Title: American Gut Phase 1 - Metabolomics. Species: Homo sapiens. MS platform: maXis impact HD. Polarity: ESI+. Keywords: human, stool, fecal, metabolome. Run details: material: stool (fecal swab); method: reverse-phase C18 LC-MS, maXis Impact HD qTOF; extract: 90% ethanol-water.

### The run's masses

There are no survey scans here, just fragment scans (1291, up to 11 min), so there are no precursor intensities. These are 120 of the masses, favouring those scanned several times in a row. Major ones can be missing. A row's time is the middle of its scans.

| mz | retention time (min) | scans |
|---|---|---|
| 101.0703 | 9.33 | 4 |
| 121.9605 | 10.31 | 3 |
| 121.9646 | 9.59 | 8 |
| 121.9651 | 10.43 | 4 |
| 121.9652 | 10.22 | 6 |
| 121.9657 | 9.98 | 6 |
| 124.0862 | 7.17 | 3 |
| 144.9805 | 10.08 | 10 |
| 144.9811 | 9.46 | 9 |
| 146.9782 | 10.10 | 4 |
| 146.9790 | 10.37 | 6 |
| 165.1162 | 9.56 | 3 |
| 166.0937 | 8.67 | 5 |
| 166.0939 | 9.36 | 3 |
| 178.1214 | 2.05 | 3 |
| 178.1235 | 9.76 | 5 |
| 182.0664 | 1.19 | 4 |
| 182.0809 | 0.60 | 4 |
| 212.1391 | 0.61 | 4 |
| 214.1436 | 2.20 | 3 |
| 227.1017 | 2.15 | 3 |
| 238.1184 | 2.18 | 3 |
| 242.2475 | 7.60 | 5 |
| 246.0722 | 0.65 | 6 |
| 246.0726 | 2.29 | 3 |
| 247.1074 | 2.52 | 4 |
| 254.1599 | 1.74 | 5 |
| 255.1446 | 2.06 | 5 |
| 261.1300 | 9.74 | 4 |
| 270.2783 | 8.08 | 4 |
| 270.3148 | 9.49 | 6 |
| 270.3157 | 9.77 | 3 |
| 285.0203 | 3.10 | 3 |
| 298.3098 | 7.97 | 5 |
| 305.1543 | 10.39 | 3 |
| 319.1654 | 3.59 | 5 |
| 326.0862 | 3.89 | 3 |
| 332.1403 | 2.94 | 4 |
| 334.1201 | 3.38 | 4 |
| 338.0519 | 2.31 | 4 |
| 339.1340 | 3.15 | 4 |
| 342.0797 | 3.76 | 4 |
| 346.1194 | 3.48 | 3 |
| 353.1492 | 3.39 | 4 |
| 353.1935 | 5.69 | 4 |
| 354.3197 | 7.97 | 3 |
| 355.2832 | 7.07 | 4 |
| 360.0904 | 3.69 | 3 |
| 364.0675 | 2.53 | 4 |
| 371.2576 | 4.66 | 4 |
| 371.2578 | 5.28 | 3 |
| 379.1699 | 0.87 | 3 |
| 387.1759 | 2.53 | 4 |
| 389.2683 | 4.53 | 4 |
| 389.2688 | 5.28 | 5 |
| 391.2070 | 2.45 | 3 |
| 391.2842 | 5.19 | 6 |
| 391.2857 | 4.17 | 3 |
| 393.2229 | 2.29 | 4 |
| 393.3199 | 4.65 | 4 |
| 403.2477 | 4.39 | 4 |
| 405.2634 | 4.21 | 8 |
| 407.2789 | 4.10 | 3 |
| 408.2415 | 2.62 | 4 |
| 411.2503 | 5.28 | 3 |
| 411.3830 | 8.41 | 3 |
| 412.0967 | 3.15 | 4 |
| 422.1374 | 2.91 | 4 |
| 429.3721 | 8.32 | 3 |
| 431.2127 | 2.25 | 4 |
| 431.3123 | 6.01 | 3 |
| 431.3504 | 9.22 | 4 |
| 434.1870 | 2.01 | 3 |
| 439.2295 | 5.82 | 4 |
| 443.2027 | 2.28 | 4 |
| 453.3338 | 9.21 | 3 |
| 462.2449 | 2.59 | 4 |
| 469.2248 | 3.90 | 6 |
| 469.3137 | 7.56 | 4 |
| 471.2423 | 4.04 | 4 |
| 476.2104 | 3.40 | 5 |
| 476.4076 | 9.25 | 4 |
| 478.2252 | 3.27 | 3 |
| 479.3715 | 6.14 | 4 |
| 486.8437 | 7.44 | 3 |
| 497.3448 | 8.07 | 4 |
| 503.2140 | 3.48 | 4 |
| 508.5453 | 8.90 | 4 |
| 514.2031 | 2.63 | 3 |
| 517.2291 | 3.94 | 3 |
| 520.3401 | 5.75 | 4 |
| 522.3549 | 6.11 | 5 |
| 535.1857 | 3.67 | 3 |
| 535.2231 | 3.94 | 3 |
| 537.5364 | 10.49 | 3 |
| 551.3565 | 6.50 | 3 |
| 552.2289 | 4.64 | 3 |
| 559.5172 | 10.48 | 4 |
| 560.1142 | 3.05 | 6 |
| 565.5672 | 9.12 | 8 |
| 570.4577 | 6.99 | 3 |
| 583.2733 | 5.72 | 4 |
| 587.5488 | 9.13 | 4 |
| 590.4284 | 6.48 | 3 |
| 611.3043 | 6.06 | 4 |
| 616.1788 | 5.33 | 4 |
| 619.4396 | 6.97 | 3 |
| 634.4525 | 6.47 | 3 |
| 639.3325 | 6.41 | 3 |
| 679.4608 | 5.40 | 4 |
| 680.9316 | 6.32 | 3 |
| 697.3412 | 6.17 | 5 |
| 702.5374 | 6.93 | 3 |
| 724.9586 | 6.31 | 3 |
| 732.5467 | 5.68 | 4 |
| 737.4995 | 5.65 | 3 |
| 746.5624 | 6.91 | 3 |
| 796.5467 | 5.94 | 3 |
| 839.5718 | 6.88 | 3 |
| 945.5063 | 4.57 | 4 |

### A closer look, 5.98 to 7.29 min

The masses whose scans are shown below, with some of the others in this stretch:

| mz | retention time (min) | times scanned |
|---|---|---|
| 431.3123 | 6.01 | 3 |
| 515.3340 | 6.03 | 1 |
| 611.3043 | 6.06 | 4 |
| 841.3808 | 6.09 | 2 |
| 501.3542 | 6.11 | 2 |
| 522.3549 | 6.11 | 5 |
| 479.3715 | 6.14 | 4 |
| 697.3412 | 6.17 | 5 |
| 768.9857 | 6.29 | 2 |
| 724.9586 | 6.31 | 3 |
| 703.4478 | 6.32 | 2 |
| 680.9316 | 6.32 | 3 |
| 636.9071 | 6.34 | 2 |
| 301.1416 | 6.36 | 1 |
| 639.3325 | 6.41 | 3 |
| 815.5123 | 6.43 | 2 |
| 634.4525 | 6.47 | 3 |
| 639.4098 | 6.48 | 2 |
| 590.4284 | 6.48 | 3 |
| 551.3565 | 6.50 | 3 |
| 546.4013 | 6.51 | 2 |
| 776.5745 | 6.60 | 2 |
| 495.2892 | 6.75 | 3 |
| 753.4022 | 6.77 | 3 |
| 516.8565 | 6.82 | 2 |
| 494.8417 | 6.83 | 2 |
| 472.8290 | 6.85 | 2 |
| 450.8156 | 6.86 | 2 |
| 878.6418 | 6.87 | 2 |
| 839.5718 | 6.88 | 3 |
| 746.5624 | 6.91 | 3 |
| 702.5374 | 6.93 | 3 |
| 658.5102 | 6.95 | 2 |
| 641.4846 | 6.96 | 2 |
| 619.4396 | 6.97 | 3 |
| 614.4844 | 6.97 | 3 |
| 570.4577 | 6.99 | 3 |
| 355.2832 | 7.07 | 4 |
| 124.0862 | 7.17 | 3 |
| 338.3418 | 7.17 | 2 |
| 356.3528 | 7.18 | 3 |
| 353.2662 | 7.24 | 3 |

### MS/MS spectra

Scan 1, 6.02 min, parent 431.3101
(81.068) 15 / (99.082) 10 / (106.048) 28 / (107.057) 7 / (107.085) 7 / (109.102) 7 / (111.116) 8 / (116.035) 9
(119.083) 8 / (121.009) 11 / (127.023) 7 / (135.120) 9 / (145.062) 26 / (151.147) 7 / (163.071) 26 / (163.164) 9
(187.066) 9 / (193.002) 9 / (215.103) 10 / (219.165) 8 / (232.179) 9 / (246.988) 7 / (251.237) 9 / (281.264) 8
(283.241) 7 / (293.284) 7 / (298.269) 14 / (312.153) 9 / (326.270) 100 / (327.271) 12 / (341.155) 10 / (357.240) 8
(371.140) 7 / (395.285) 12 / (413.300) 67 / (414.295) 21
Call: Tentative composition C22H43N2O6+. Confidence 0.57.
Peaks: 107.085 = C8H11+ | 109.102 = C8H13+ | 111.116 = C8H15+ | 151.147 = C11H19+ | 163.071 = C5H11N2O4+ | 215.103 = C9H15N2O4+ | 251.237 = C17H31O+ (C5H12N2O5 lost) | 283.241 = C21H31+ | 293.284 = C20H37O+ (C2H6N2O5 lost) | 326.270 = C19H36NO3+ (C3H7NO3 lost) | 357.240 = C18H33N2O5+ (C4H10O lost) | 413.300 = C22H41N2O5+ (H2O lost)

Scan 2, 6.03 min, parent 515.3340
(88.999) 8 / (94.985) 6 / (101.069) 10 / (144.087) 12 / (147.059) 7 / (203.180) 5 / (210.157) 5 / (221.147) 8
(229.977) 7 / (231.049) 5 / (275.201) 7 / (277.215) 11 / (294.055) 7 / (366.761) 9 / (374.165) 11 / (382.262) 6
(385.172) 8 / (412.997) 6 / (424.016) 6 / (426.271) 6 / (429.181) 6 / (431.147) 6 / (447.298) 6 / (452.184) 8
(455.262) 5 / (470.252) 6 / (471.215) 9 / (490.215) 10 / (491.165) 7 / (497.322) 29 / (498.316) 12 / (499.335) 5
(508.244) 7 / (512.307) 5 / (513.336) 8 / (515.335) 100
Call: Tentative composition C29H48NaO6+.

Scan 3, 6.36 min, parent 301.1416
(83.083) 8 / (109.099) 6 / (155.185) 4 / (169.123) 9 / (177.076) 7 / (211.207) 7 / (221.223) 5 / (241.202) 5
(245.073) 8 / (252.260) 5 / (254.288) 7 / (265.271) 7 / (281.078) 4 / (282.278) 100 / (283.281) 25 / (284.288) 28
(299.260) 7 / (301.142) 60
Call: Tentative composition C16H22NaO4+. This scan alone may not settle the call. Much of the strong signal is not assigned to this ion.

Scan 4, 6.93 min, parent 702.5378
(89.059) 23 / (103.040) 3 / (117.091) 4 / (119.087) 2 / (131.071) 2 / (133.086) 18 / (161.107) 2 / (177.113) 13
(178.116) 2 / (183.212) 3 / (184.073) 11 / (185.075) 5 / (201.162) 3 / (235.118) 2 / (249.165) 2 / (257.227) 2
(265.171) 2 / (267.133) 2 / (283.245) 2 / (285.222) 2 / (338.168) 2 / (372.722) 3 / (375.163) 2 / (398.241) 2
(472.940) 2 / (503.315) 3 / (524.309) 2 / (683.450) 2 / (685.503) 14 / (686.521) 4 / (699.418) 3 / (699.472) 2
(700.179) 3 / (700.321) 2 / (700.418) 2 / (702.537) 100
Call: Low-mass fragments fit 131.071 C6H11O3+, 117.091 C6H13O2+, 89.059 C4H9O2+. Often a marker: 89.059 (polyethylene glycol unit); isomers are possible.

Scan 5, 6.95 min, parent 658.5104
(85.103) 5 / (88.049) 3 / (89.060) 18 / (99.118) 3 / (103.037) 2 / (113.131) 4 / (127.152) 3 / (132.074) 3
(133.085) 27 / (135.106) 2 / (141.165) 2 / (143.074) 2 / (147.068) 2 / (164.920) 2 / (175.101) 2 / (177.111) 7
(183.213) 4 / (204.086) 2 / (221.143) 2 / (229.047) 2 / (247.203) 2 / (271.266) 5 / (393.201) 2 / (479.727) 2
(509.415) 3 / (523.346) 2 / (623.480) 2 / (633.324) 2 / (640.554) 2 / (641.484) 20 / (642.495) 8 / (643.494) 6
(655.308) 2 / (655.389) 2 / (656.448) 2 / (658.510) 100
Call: Tentative composition C33H72NO11+. This scan alone may not settle the call. Confidence 0.79.
Peaks: 89.060 = C4H9O2+ | 113.131 = C8H17+ | 133.085 = C6H13O3+ | 204.086 = C8H14NO5+ | 641.484 = C33H69O11+ (NH3 lost) | 658.510 = C33H72NO11+ precursor
Chance of each structure for C33H68O11 [M+NH4]+: C13-Alcohol-10-ethoxylate, CCCCCCCCCCCCCOCCOCCOCCOCCOCCOCCOCCOCCOCCOCCO (0.11) | none of these (0.89)

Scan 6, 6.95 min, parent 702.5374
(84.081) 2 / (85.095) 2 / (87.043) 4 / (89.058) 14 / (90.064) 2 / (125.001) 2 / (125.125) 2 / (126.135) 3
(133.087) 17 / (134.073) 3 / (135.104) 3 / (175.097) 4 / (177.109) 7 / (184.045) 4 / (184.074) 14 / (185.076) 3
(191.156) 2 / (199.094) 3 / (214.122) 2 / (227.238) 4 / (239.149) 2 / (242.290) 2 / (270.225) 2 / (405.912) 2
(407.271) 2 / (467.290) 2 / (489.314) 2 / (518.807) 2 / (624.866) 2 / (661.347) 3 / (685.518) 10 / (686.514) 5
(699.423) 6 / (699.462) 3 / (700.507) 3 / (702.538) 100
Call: Low-mass fragments fit 87.043 C4H7O2+, 84.081 C5H10N+.

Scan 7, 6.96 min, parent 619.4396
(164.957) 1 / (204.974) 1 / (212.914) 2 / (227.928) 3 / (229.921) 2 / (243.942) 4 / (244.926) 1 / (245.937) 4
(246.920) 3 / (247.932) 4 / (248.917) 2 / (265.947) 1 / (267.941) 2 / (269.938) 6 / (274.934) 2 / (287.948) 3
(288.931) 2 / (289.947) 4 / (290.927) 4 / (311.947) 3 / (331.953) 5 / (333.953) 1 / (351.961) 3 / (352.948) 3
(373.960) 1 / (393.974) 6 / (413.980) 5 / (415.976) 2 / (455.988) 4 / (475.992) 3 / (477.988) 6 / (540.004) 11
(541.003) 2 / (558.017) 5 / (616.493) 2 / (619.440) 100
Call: Tentative composition C31H64NaO10+. This ion alone may not settle the call.

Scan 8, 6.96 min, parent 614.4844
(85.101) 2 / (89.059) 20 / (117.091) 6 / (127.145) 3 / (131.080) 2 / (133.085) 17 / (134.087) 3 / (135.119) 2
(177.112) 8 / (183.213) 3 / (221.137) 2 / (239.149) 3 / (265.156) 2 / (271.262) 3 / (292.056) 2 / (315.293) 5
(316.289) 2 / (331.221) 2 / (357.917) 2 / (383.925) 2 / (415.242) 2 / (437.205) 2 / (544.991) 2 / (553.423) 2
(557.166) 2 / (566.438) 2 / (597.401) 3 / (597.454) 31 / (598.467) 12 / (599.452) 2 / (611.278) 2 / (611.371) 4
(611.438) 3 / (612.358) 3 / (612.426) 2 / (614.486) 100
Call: Tentatively CCCCCCCCCCCCCOCCOCCOCCOCCOCCOCCOCCOCCOCCO or a related isomer (C31H64O10, [M+NH4]+). Confidence 0.51. Likely class: Organooxygen compounds.
Peaks: 85.101 = C6H13+ | 89.059 = C4H9O2+ | 117.091 = C6H13O2+ | 133.085 = C6H13O3+ | 177.112 = C8H17O4+ | 221.137 = C10H21O5+ | 239.149 = C10H23O6+ | 271.262 = C17H35O2+ | 315.293 = C22H37N+• | 597.454 = C31H65O10+ (NH3 lost) | 614.486 = C31H68NO10+ precursor
Chance of each structure for C31H64O10 [M+NH4]+: CCCCCCCCCCCCCOCCOCCOCCOCCOCCOCCOCCOCCOCCO (0.37) | CC(C)CCCCCCCCCCOCCOCCOCCOCCOCCOCCOCCOCCOCCO (0.06) | CCCCCCCCCCC(C)COCCOCCOCCOCCOCCOCCOCCOCCOCCO (0.04) | none of these (0.53)

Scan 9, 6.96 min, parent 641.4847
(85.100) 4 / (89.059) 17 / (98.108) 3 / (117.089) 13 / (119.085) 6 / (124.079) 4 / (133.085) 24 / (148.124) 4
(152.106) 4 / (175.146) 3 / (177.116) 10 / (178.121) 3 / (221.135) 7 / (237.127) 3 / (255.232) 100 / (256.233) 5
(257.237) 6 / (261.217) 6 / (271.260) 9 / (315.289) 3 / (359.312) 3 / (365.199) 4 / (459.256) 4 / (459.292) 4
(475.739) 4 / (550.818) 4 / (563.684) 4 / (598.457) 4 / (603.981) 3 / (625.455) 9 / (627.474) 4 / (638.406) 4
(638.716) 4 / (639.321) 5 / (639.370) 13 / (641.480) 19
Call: Likely formula C33H68O11 ([M+H]+, ion C33H69O11+). This scan alone may not settle the call. Confidence 0.91.
Peaks: 89.059 = C4H9O2+ | 119.085 = C9H11+ | 133.085 = C6H13O3+ | 255.232 = C16H31O2+ | 625.455 = C32H65O11+ (CH4 lost) | 641.480 = C33H69O11+ precursor
Chance of each structure for C33H68O11 [M+H]+: C13-Alcohol-10-ethoxylate, CCCCCCCCCCCCCOCCOCCOCCOCCOCCOCCOCCOCCOCCOCCO (0.30) | CC(C)CCCCCCCCCCOCCOCCOCCOCCOCCOCCOCCOCCOCCOCCO (0.03) | none of these (0.67)

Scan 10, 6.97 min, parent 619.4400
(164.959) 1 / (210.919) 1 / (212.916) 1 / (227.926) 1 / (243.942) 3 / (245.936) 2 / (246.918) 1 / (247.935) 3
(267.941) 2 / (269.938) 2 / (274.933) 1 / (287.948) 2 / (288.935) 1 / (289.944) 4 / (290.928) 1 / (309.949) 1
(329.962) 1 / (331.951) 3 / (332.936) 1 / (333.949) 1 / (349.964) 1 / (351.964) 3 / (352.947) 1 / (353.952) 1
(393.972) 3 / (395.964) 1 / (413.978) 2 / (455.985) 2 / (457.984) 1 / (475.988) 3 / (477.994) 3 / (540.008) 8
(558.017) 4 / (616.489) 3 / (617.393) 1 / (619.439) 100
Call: Elutes with scan 8, and the two masses fit one molecule, C31H64O10, as [M+NH4]+ there and [M+Na]+ here. That would make the ion C31H64NaO10+.

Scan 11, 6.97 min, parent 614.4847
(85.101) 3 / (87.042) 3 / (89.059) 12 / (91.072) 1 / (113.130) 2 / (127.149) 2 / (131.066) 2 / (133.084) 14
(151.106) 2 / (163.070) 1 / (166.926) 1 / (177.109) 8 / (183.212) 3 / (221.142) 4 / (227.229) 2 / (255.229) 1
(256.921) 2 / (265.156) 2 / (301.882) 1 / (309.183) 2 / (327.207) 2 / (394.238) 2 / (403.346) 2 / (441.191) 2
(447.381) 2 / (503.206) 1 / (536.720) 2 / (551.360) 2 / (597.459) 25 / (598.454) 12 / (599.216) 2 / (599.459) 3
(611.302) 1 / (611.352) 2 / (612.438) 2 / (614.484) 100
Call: Composition C31H68NO10+; not identified further. This scan alone may not settle the call. Confidence 0.94.
Peaks: 85.101 = C6H13+ | 89.059 = C4H9O2+ | 597.459 = C31H65O10+ (NH3 lost) | 598.454 = C30H64NO10+ (CH4 lost) | 614.484 = C31H68NO10+ precursor

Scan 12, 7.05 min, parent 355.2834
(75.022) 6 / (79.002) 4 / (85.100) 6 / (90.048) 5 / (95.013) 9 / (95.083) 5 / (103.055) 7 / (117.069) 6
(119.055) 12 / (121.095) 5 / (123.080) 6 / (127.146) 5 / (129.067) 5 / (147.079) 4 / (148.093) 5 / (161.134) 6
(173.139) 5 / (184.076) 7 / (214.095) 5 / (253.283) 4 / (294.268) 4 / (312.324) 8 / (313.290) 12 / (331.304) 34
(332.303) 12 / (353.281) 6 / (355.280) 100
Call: Low-mass fragments fit 117.069 C9H9+, 103.055 C8H7+, 95.013 C5H3O2+.

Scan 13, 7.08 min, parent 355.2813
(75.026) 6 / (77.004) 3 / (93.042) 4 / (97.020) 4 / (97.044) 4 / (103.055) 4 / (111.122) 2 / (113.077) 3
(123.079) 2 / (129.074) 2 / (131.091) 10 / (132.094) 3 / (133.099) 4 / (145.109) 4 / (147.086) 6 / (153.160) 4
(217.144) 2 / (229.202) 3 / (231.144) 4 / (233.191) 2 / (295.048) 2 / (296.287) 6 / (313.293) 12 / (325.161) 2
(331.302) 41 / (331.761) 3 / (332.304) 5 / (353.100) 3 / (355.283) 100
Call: Composition C19H40NaO4+; not identified further. This ion alone may not settle the call.

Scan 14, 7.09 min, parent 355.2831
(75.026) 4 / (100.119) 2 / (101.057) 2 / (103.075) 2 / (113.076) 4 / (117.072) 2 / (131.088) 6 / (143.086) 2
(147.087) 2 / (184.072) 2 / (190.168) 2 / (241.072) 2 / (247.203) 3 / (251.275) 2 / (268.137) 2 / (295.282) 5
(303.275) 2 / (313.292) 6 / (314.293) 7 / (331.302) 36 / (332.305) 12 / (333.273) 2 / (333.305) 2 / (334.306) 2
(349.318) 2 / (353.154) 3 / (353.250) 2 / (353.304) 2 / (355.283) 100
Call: Tentative composition C21H39O4+. This scan alone may not settle the call.

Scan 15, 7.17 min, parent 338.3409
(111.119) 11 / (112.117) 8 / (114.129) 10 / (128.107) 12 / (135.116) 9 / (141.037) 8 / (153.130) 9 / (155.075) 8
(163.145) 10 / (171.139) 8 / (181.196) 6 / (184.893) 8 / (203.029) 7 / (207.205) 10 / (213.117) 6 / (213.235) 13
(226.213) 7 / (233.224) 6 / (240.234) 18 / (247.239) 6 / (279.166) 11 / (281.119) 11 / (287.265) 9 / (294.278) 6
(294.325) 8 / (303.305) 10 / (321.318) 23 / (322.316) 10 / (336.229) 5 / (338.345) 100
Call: Low-mass fragments fit 135.116 C10H15+, 128.107 C7H14NO+.

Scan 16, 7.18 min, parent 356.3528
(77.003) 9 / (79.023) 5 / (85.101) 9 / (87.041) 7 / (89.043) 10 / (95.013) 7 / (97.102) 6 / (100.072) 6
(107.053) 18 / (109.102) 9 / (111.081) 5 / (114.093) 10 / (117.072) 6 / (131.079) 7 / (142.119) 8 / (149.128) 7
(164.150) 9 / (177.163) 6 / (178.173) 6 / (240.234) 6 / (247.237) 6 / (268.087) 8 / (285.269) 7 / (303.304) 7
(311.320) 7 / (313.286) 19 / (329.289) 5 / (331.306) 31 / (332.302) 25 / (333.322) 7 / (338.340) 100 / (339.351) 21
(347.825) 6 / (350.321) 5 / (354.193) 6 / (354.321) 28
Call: Composition C22H46NO2+; not identified further.

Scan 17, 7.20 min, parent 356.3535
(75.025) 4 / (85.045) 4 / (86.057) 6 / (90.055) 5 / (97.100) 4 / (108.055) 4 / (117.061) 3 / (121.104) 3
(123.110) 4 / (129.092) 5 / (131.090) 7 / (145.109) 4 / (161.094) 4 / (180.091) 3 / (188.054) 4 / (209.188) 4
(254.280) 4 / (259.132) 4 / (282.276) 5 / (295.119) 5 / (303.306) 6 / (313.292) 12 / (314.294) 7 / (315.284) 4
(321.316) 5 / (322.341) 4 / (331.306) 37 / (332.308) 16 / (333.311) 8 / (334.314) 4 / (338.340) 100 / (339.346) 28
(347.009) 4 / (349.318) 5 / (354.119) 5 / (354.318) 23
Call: Tentative composition C22H46NO2+. Much of the strong signal is not assigned to this ion.

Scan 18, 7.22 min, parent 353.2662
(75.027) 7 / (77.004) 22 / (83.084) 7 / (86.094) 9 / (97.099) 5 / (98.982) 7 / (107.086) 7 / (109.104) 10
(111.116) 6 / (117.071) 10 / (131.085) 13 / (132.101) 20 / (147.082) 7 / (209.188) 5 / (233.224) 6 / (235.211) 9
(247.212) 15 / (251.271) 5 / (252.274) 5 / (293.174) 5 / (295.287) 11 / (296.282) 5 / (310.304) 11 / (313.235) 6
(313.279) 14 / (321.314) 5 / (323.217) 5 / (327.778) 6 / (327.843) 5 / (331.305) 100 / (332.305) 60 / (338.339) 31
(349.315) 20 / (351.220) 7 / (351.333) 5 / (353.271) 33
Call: Tentative composition C21H37O4+. This scan alone may not settle the call. Much of the strong signal is not assigned to this ion.

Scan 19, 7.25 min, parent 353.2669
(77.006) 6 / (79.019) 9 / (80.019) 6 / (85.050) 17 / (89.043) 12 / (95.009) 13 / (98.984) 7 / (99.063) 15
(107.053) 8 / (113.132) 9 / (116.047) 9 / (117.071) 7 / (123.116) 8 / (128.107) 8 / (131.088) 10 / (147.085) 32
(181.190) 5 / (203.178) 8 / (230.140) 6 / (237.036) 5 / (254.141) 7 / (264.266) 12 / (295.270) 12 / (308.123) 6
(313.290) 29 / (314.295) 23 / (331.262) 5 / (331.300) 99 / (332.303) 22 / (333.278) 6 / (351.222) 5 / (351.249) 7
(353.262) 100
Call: Low-mass fragments fit 128.107 C7H14NO+, 123.116 C9H15+, 117.071 C9H9+, 113.132 C8H17+.

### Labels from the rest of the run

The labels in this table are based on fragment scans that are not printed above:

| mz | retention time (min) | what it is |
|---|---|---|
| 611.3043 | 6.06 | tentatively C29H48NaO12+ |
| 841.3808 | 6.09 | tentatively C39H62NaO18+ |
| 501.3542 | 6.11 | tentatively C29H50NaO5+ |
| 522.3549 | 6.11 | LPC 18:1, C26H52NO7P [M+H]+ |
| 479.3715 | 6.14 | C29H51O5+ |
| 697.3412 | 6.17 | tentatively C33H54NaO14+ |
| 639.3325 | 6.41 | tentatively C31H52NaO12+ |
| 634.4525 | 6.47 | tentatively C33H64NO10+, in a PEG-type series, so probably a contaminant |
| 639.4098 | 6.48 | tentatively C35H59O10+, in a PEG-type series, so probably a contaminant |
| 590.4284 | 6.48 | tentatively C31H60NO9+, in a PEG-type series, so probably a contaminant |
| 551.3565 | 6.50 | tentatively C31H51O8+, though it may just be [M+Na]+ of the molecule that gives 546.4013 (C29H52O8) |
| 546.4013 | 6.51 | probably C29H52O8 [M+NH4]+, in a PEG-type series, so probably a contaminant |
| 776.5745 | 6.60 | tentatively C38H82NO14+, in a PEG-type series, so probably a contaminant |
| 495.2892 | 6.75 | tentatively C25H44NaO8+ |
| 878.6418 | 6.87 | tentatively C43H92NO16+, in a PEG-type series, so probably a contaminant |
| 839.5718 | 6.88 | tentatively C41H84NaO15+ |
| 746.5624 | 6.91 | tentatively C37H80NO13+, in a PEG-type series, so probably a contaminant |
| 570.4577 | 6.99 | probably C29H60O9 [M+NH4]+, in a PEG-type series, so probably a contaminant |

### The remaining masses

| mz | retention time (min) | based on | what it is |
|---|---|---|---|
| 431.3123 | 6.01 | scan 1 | tentatively C22H43N2O6+ |
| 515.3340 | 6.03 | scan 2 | tentatively C29H48NaO6+ |
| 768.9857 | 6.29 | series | probably a PEG-type polymer or detergent, one of a series 44.026 Da apart in neutral mass |
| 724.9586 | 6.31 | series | probably a PEG-type polymer or detergent, one of a series 44.026 Da apart in neutral mass |
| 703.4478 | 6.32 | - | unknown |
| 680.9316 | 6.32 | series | probably a PEG-type polymer or detergent, one of a series 44.026 Da apart in neutral mass |
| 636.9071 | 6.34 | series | probably a PEG-type polymer or detergent, one of a series 44.026 Da apart in neutral mass |
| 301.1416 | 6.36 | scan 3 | tentatively C16H22NaO4+ (the spectrum may be mixed) |
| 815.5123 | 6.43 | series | probably a PEG-type polymer or detergent, one of a series 44.026 Da apart in neutral mass |
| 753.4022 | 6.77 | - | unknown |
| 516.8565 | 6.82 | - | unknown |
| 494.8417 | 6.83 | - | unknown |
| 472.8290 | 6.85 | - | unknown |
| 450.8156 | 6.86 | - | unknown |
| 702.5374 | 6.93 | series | probably a PEG-type polymer or detergent, one of a series 44.026 Da apart in neutral mass |
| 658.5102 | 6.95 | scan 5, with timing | probably [M+NH4]+ of the molecule that gives 641.4846 (C33H68O11) |
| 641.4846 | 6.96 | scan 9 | probably C33H68O11 [M+H]+ |
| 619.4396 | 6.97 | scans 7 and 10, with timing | probably [M+Na]+ of the molecule that gives 614.4844 (tentatively CCCCCCCCCCCCCOCCOCCOCCOCCOCCOCCOCCOCCOCCO or an isomer), usually a lab contaminant |
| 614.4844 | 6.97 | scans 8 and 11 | tentatively CCCCCCCCCCCCCOCCOCCOCCOCCOCCOCCOCCOCCOCCO or an isomer, C31H64O10 [M+NH4]+, usually a lab contaminant |
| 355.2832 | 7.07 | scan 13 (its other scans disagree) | probably C19H40NaO4+ |
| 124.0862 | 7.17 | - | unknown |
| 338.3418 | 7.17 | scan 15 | unknown |
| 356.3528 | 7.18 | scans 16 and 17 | probably C22H46NO2+ |
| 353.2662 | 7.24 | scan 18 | tentatively C21H37O4+ (the spectrum may be mixed) |

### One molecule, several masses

- At 6.96 min, 2 masses probably come from one molecule, C33H68O11: 641.4846 [M+H]+ and 658.5102 [M+NH4]+.
- At 6.97 min, 2 masses probably come from one molecule, tentatively CCCCCCCCCCCCCOCCOCCOCCOCCOCCOCCOCCOCCOCCO or an isomer (C31H64O10), usually a lab contaminant: 614.4844 [M+NH4]+ and 619.4396 [M+Na]+.